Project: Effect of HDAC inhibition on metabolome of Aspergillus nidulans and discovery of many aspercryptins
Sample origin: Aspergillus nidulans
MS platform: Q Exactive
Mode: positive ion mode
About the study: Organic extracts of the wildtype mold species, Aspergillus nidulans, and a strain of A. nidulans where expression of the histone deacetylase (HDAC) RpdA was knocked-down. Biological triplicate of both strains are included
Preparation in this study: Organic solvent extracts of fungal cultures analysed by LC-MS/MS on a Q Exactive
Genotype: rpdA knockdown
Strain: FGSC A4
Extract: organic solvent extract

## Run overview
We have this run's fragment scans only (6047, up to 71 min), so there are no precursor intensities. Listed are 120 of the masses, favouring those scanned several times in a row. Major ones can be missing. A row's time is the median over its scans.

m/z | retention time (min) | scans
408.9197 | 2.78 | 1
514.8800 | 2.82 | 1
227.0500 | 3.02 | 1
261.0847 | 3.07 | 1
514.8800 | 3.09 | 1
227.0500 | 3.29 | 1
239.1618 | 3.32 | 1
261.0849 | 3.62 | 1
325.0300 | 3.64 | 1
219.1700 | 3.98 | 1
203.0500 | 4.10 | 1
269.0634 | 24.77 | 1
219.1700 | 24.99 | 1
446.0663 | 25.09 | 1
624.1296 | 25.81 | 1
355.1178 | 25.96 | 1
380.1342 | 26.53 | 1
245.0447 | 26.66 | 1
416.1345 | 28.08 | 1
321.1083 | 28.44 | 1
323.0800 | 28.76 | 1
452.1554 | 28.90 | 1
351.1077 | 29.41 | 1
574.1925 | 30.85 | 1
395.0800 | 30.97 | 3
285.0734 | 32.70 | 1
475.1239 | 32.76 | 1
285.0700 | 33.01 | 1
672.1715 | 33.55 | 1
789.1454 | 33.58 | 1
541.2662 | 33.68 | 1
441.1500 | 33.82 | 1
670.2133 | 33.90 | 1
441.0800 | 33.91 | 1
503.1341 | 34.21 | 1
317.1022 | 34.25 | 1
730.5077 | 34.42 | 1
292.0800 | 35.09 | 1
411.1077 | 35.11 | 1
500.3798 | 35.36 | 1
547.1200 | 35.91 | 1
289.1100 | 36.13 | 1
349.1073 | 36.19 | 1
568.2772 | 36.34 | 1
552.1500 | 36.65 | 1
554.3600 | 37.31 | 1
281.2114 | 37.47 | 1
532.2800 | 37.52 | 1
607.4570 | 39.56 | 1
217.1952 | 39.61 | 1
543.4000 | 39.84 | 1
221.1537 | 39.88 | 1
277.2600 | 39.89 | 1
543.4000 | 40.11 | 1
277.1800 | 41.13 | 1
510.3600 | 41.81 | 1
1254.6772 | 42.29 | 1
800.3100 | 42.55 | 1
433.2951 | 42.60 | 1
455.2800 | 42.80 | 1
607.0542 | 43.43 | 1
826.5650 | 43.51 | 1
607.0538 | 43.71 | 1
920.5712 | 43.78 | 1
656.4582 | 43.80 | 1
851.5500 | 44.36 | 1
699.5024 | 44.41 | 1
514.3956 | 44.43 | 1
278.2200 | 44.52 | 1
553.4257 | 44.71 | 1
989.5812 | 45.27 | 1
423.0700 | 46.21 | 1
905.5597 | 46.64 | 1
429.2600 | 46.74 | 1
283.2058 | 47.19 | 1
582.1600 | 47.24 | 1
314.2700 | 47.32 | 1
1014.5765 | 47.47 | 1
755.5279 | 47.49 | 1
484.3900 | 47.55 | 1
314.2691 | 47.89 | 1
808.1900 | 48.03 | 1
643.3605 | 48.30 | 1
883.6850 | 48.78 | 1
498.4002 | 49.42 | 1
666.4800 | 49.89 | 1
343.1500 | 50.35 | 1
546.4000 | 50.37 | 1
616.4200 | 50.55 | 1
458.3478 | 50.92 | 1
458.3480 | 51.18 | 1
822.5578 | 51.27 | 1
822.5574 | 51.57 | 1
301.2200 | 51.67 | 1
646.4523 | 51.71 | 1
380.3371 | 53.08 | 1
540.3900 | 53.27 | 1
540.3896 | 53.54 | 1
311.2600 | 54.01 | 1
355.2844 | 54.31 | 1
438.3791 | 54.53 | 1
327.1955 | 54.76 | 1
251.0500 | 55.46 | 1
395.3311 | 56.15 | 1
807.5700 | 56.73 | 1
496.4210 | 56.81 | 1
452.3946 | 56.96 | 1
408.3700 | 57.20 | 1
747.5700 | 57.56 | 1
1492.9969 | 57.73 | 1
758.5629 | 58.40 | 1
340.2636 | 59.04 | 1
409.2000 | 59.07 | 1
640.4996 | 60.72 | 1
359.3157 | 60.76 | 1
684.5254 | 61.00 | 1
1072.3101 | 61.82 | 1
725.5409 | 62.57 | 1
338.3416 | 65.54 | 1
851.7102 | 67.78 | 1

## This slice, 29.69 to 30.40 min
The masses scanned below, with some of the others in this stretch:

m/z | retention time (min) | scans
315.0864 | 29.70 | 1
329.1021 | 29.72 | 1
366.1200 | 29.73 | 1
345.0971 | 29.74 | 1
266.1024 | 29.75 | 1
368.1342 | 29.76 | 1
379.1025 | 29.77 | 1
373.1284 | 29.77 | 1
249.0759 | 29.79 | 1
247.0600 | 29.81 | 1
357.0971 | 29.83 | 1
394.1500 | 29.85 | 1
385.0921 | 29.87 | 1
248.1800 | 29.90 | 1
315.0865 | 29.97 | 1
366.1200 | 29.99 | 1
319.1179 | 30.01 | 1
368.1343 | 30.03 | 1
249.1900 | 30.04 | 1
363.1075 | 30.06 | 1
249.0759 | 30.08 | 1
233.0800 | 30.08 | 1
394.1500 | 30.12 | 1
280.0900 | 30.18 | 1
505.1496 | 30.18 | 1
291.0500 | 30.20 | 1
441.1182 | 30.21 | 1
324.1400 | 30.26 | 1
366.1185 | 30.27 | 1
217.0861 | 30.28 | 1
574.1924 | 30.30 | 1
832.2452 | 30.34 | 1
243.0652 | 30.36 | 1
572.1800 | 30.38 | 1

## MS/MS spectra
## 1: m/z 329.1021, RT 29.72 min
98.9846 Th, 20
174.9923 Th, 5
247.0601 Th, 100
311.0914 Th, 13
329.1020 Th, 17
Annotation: Likely formula C18H16O6 ([M+H]+, ion C18H17O6+).
Annotated peaks:
  m/z 329.1020 C18H17O6+ precursor
  m/z 311.0914 C18H15O5+ (H2O lost)
  m/z 247.0601 C13H11O5+ (C5H6O lost)

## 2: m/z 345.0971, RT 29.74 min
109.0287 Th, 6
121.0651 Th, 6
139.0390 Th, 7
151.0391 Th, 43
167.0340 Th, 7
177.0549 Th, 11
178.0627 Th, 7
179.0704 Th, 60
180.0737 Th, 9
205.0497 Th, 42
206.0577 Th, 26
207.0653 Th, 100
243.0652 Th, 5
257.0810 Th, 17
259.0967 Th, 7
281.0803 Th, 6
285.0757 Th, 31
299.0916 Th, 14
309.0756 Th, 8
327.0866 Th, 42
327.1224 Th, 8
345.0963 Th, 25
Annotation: Likely formula C18H16O7 ([M+H]+, ion C18H17O7+).
Annotated peaks:
  m/z 345.0963 C18H17O7+ precursor
  m/z 327.0866 C18H15O6+ (H2O lost)
  m/z 299.0916 C17H15O5+ (CH2O2 lost)
  m/z 285.0757 C16H13O5+ (C2H4O2 lost)
  m/z 259.0967 C15H15O4+ (C3H2O3 lost)
  m/z 257.0810 C15H13O4+ (C3H4O3 lost)
  m/z 243.0652 C14H11O4+
  m/z 207.0653 C11H11O4+
  m/z 206.0577 C11H10O4+•
  m/z 205.0497 C11H9O4+
  m/z 179.0704 C10H11O3+
  m/z 177.0549 C10H9O3+
  m/z 167.0340 C8H7O4+
  m/z 151.0391 C8H7O3+
  m/z 139.0390 C7H7O3+
  m/z 121.0651 C8H9O+
  m/z 109.0287 C6H5O2+

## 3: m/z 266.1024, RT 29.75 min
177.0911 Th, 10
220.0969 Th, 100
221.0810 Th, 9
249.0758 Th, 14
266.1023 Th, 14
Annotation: The ion is C13H16NO5+.
Annotated peaks:
  m/z 266.1023 C13H16NO5+ precursor
  m/z 249.0758 C13H13O5+ (NH3 lost)
  m/z 221.0810 C12H13O4+ (CH3NO lost)
  m/z 220.0969 C12H14NO3+ (CH2O2 lost)
  m/z 177.0911 C11H13O2+ (C2H3NO3 lost)

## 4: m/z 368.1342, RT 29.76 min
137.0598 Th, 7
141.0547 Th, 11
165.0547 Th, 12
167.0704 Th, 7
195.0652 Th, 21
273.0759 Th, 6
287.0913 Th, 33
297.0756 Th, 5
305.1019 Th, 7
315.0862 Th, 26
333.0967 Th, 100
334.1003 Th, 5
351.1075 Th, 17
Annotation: Likely formula C17H18O8 ([M+NH4]+, ion C17H22NO8+).

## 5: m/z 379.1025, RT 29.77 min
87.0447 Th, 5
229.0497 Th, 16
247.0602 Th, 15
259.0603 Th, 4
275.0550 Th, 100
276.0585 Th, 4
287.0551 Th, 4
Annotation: Likely formula C18H18O9 ([M+H]+, ion C18H19O9+).
Annotated peaks:
  m/z 287.0551 C15H11O6+ (C3H8O3 lost)
  m/z 275.0550 C14H11O6+
  m/z 259.0603 C14H11O5+
  m/z 247.0602 C13H11O5+
  m/z 229.0497 C13H9O4+
  m/z 87.0447 C4H7O2+

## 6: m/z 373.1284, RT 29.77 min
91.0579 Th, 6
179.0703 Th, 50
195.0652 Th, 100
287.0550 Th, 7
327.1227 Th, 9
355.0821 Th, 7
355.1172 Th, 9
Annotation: Likely formula C20H20O7 ([M+H]+, ion C20H21O7+).
Annotated peaks:
  m/z 327.1227 C19H19O5+ (CH2O2 lost)
  m/z 287.0550 C15H11O6+ (C5H10O lost)
  m/z 195.0652 C10H11O4+
  m/z 179.0703 C10H11O3+

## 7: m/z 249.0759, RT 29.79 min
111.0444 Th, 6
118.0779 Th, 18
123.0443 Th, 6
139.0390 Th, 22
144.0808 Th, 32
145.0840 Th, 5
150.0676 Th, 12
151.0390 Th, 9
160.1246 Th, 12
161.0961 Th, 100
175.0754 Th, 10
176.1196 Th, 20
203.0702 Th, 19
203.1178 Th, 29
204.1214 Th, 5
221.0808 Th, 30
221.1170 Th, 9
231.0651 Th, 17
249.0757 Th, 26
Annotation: Likely formula C13H12O5 ([M+H]+, ion C13H13O5+).
Annotated peaks:
  m/z 249.0757 C13H13O5+ precursor
  m/z 231.0651 C13H11O4+ (H2O lost)
  m/z 221.0808 C12H13O4+ (CO lost)
  m/z 203.0702 C12H11O3+ (CH2O2 lost)
  m/z 175.0754 C11H11O2+ (C2H2O3 lost)
  m/z 161.0961 C11H13O+ (C2O4 lost)
  m/z 151.0390 C8H7O3+ (C5H6O2 lost)
  m/z 150.0676 C9H10O2+•
  m/z 139.0390 C7H7O3+
  m/z 123.0443 C7H7O2+
  m/z 118.0779 C9H10+•
  m/z 111.0444 C6H7O2+

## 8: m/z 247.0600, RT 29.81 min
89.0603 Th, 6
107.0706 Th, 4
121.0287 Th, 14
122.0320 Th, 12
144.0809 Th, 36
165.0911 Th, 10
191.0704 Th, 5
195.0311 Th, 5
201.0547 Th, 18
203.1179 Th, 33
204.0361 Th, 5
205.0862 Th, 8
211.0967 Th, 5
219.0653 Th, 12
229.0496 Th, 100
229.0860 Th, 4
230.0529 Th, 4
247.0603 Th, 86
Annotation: Ion formula probably C13H11O5+. The call may need more than this one scan.
Annotated peaks:
  m/z 247.0603 C13H11O5+ precursor
  m/z 229.0496 C13H9O4+ (H2O lost)
  m/z 219.0653 C12H11O4+ (CO lost)
  m/z 201.0547 C12H9O3+ (CH2O2 lost)
  m/z 191.0704 C11H11O3+ (C2O2 lost)
  m/z 121.0287 C7H5O2+

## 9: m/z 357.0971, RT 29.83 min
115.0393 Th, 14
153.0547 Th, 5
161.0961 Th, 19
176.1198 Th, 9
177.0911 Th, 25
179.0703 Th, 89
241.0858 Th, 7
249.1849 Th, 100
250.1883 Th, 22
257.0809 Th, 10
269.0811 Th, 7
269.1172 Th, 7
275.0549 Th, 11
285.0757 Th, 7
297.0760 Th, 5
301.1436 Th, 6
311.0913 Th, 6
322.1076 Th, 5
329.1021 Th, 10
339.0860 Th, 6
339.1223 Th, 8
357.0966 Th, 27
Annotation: Likely formula C19H16O7 ([M+H]+, ion C19H17O7+).
Annotated peaks:
  m/z 357.0966 C19H17O7+ precursor
  m/z 329.1021 C18H17O6+ (CO lost)
  m/z 297.0760 C17H13O5+ (C2H4O2 lost)
  m/z 269.1172 C17H17O3+ (C2O4 lost)
  m/z 269.0811 C16H13O4+ (C3H4O3 lost)
  m/z 257.0809 C15H13O4+
  m/z 241.0858 C15H13O3+
  m/z 179.0703 C10H11O3+
  m/z 177.0911 C11H13O2+
  m/z 161.0961 C11H13O+
  m/z 153.0547 C8H9O3+
  m/z 115.0393 C5H7O3+

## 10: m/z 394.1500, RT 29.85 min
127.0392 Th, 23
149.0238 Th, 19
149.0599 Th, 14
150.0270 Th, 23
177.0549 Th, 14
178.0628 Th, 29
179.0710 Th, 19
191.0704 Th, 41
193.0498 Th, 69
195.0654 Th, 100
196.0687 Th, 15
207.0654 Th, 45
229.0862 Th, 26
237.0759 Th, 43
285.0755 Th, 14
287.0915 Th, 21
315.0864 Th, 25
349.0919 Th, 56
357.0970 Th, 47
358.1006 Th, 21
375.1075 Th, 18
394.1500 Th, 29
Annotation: Likely formula C19H20O8 ([M+NH4]+, ion C19H24NO8+).
Annotated peaks:
  m/z 394.1500 C19H24NO8+ precursor
  m/z 349.0919 C17H17O8+ (C2H7N lost)
  m/z 315.0864 C17H15O6+
  m/z 287.0915 C16H15O5+
  m/z 237.0759 C12H13O5+
  m/z 229.0862 C14H13O3+
  m/z 207.0654 C11H11O4+
  m/z 195.0654 C10H11O4+
  m/z 193.0498 C10H9O4+
  m/z 191.0704 C11H11O3+
  m/z 179.0710 C10H11O3+
  m/z 178.0628 C10H10O3+•
  m/z 177.0549 C10H9O3+
  m/z 149.0599 C9H9O2+
  m/z 149.0238 C8H5O3+
  m/z 127.0392 C6H7O3+

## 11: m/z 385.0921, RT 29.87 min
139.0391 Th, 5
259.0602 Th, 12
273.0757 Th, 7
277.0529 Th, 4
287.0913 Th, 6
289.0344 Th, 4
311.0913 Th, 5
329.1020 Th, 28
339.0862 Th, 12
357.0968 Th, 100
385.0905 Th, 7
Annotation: Likely formula C20H16O8 ([M+H]+, ion C20H17O8+).
Annotated peaks:
  m/z 385.0905 C20H17O8+ precursor
  m/z 357.0968 C19H17O7+ (CO lost)
  m/z 339.0862 C19H15O6+ (CH2O2 lost)
  m/z 329.1020 C18H17O6+ (C2O2 lost)
  m/z 289.0344 C14H9O7+ (C6H8O lost)
  m/z 287.0913 C16H15O5+ (C4H2O3 lost)
  m/z 259.0602 C14H11O5+
  m/z 139.0391 C7H7O3+

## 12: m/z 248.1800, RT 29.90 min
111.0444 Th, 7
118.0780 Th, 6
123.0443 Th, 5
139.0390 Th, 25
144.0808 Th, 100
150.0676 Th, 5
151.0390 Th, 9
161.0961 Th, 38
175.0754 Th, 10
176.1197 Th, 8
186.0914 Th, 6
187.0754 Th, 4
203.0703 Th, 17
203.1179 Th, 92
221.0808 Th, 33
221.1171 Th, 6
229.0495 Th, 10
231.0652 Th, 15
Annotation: Not annotated.

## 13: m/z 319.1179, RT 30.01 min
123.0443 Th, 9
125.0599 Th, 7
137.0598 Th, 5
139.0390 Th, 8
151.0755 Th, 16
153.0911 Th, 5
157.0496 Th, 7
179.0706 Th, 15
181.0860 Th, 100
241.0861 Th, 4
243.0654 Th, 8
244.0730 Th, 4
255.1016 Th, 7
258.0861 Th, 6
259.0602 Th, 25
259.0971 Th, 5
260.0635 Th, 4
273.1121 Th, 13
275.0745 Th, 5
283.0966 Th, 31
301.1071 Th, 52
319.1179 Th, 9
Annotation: Likely formula C17H18O6 ([M+H]+, ion C17H19O6+).
Annotated peaks:
  m/z 319.1179 C17H19O6+ precursor
  m/z 301.1071 C17H17O5+ (H2O lost)
  m/z 283.0966 C17H15O4+ (2 H2O lost)
  m/z 273.1121 C16H17O4+ (CH2O2 lost)
  m/z 259.0971 C15H15O4+ (C2H4O2 lost)
  m/z 259.0602 C14H11O5+ (C3H8O lost)
  m/z 255.1016 C16H15O3+ (CH2O2 + H2O lost)
  m/z 243.0654 C14H11O4+ (C3H8O2 lost)
  m/z 241.0861 C15H13O3+ (C2H6O3 lost)
  m/z 181.0860 C10H13O3+
  m/z 179.0706 C10H11O3+
  m/z 157.0496 C7H9O4+
  m/z 153.0911 C9H13O2+
  m/z 151.0755 C9H11O2+
  m/z 139.0390 C7H7O3+
  m/z 137.0598 C8H9O2+
  m/z 125.0599 C7H9O2+
  m/z 123.0443 C7H7O2+
Ranked candidates for C17H18O6 [M+H]+:
  Versispiroketal A, CC1=CC(=O)C2(O)CC(C)(O)C1C21Oc2cc(C)cc(O)c2O1: 0.41
  something else: 0.59

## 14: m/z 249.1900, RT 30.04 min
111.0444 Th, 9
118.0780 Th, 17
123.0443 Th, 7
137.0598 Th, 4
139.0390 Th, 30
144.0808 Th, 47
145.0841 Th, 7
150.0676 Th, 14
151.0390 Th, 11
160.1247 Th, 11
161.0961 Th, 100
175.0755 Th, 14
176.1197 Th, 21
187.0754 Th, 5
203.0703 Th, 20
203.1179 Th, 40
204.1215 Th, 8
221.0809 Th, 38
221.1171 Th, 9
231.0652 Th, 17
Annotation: Unknown.

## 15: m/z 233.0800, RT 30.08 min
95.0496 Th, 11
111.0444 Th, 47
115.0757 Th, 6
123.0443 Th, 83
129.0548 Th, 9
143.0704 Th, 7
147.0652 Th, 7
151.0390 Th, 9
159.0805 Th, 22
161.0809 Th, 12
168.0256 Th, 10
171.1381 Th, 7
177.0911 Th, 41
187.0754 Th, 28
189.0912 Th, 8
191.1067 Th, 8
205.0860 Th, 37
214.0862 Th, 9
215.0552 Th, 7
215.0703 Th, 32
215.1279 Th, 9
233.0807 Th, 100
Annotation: Likely formula C13H12O4 ([M+H]+, ion C13H13O4+).
Annotated peaks:
  m/z 233.0807 C13H13O4+ precursor
  m/z 215.0703 C13H11O3+ (H2O lost)
  m/z 205.0860 C12H13O3+ (CO lost)
  m/z 189.0912 C12H13O2+ (CO2 lost)
  m/z 187.0754 C12H11O2+ (CH2O2 lost)
  m/z 177.0911 C11H13O2+ (C2O2 lost)
  m/z 159.0805 C11H11O+ (C2H2O3 lost)
  m/z 151.0390 C8H7O3+ (C5H6O lost)
  m/z 129.0548 C6H9O3+
  m/z 123.0443 C7H7O2+
  m/z 111.0444 C6H7O2+
  m/z 95.0496 C6H7O+

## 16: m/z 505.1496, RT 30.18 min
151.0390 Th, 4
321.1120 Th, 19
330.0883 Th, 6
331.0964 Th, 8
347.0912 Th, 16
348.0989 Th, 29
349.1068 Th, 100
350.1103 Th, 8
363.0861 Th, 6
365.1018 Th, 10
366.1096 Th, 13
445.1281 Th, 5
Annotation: Likely formula C28H24O9 ([M+H]+, ion C28H25O9+).

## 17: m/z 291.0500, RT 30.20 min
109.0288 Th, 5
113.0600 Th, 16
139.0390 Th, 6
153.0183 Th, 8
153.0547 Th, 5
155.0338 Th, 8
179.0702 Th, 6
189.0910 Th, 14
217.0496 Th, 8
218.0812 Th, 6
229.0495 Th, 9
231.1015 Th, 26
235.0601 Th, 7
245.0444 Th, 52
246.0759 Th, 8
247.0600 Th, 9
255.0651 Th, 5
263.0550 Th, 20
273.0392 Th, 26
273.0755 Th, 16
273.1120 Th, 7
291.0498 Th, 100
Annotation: Likely formula C14H10O7 ([M+H]+, ion C14H11O7+).
Annotated peaks:
  m/z 291.0498 C14H11O7+ precursor
  m/z 263.0550 C13H11O6+ (CO lost)
  m/z 247.0600 C13H11O5+ (CO2 lost)
  m/z 245.0444 C13H9O5+ (CH2O2 lost)
  m/z 235.0601 C12H11O5+ (C2O2 lost)
  m/z 229.0495 C13H9O4+ (CH2O3 lost)
  m/z 217.0496 C12H9O4+ (C2H2O3 lost)
  m/z 155.0338 C7H7O4+
  m/z 153.0183 C7H5O4+
  m/z 139.0390 C7H7O3+
  m/z 109.0288 C6H5O2+

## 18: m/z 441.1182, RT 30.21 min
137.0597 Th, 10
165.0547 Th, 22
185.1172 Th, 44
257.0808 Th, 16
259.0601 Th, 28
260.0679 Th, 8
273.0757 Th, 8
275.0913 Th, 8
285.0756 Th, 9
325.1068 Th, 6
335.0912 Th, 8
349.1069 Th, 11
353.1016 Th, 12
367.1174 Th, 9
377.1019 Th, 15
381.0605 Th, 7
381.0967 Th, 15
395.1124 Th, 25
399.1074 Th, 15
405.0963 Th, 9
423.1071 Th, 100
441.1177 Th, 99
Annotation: Likely formula C23H20O9 ([M+H]+, ion C23H21O9+).

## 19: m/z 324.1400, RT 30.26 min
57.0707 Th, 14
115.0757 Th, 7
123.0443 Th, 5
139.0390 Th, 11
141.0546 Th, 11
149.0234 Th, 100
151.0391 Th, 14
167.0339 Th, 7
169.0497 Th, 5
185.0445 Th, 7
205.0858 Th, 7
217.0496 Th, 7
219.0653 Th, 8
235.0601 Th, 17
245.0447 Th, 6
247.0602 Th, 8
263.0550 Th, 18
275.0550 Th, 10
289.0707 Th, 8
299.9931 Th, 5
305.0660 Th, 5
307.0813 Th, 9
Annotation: Reads as calcium adduct ion (CaC11H28N2O4S+).

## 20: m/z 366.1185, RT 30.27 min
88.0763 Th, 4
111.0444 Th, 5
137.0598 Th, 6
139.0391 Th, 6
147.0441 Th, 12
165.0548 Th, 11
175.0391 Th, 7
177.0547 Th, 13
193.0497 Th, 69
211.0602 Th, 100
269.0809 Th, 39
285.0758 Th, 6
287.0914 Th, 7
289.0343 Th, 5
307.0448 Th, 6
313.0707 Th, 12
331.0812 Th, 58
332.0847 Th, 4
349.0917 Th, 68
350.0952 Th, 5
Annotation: Ion formula probably C17H20NO8+. This ion alone may not settle the call.
Annotated peaks:
  m/z 349.0917 C17H17O8+ (NH3 lost)
  m/z 331.0812 C17H15O7+ (H2O + NH3 lost)
  m/z 313.0707 C17H13O6+ (2 H2O + NH3 lost)
  m/z 307.0448 C14H11O8+ (C3H9N lost)
  m/z 289.0343 C14H9O7+
  m/z 287.0914 C16H15O5+ (CH5NO3 lost)
  m/z 285.0758 C16H13O5+
  m/z 269.0809 C16H13O4+
  m/z 211.0602 C10H11O5+
  m/z 193.0497 C10H9O4+
  m/z 177.0547 C10H9O3+
  m/z 175.0391 C10H7O3+
  m/z 165.0548 C9H9O3+
  m/z 147.0441 C9H7O2+
  m/z 139.0391 C7H7O3+
  m/z 137.0598 C8H9O2+
  m/z 111.0444 C6H7O2+

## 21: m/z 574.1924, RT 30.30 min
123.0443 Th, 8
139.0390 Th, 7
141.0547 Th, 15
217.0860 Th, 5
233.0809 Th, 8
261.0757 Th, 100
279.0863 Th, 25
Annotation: Candidate ion formulas, none certain: C28H32NO12+, score 0.88. If C28H32NO12+: assigned ions: 279.0863 C14H15O6+, 261.0757 C14H13O5+, 233.0809 C13H13O4+, 217.0860 C13H13O3+, 141.0547 C7H9O3+, 139.0390 C7H7O3+, 123.0443 C7H7O2+.

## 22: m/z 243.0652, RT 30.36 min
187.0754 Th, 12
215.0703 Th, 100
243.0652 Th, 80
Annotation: The ion is C14H11O4+.
Annotated peaks:
  m/z 243.0652 C14H11O4+ precursor
  m/z 215.0703 C13H11O3+ (CO lost)
  m/z 187.0754 C12H11O2+ (C2O2 lost)

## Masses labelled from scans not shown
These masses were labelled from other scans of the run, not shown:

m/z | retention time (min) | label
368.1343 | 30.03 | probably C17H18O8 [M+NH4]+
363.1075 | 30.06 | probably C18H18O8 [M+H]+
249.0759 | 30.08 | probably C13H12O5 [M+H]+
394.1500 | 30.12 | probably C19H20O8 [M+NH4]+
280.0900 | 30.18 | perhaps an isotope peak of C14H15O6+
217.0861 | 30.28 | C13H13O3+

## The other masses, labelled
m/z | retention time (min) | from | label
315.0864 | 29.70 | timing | probably [M+H-2H2O]+ of the molecule that gives 368.1342 (C17H18O8)
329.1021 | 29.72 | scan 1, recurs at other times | probably C18H16O6 [M+H]+ (perhaps background, or a peak's tail)
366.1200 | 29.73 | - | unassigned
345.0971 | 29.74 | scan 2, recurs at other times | probably C18H16O7 [M+H]+ (perhaps background, or a peak's tail)
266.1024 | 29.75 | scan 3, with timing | probably [M+NH4]+ of the molecule that gives 249.0759 (C13H12O5)
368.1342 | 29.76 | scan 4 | probably C17H18O8 [M+NH4]+
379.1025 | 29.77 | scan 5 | probably C18H18O9 [M+H]+
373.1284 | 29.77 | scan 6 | probably C20H20O7 [M+H]+
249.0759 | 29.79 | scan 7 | probably C13H12O5 [M+H]+
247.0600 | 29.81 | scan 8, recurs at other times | tentatively C13H11O5+ (perhaps background, or a peak's tail)
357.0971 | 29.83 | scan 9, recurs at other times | probably C19H16O7 [M+H]+ (perhaps background, or a peak's tail)
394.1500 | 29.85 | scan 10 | probably C19H20O8 [M+NH4]+
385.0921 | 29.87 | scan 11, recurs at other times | probably C20H16O8 [M+H]+ (perhaps background, or a peak's tail)
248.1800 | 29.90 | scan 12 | unassigned
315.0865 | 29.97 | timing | probably [M+H-2H2O]+ of the molecule that gives 368.1343 (C17H18O8)
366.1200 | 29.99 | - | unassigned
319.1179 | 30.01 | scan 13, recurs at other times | probably C17H18O6 [M+H]+ (perhaps background, or a peak's tail)
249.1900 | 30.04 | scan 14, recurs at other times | unassigned (perhaps background, or a peak's tail)
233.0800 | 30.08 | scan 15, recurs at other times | probably C13H12O4 [M+H]+ (perhaps background, or a peak's tail)
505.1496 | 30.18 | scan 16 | probably C28H24O9 [M+H]+
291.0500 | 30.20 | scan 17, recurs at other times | probably C14H10O7 [M+H]+ (perhaps background, or a peak's tail)
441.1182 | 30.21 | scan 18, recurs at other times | probably C23H20O9 [M+H]+ (perhaps background, or a peak's tail)
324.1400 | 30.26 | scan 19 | probably a calcium adduct ion
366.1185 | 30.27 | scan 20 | tentatively C17H20NO8+
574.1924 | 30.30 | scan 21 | unassigned
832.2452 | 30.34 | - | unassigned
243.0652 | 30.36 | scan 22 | C14H11O4+
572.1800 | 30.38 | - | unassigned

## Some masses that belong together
- At 29.76 min, 2 masses probably come from one molecule, C17H18O8: 368.1342 [M+NH4]+ and 315.0864 [M+H-2H2O]+.
- At 29.79 min, 2 masses probably come from one molecule, C13H12O5: 249.0759 [M+H]+ and 266.1024 [M+NH4]+.
- At 30.03 min, 2 masses probably come from one molecule, C17H18O8: 368.1343 [M+NH4]+ and 315.0865 [M+H-2H2O]+.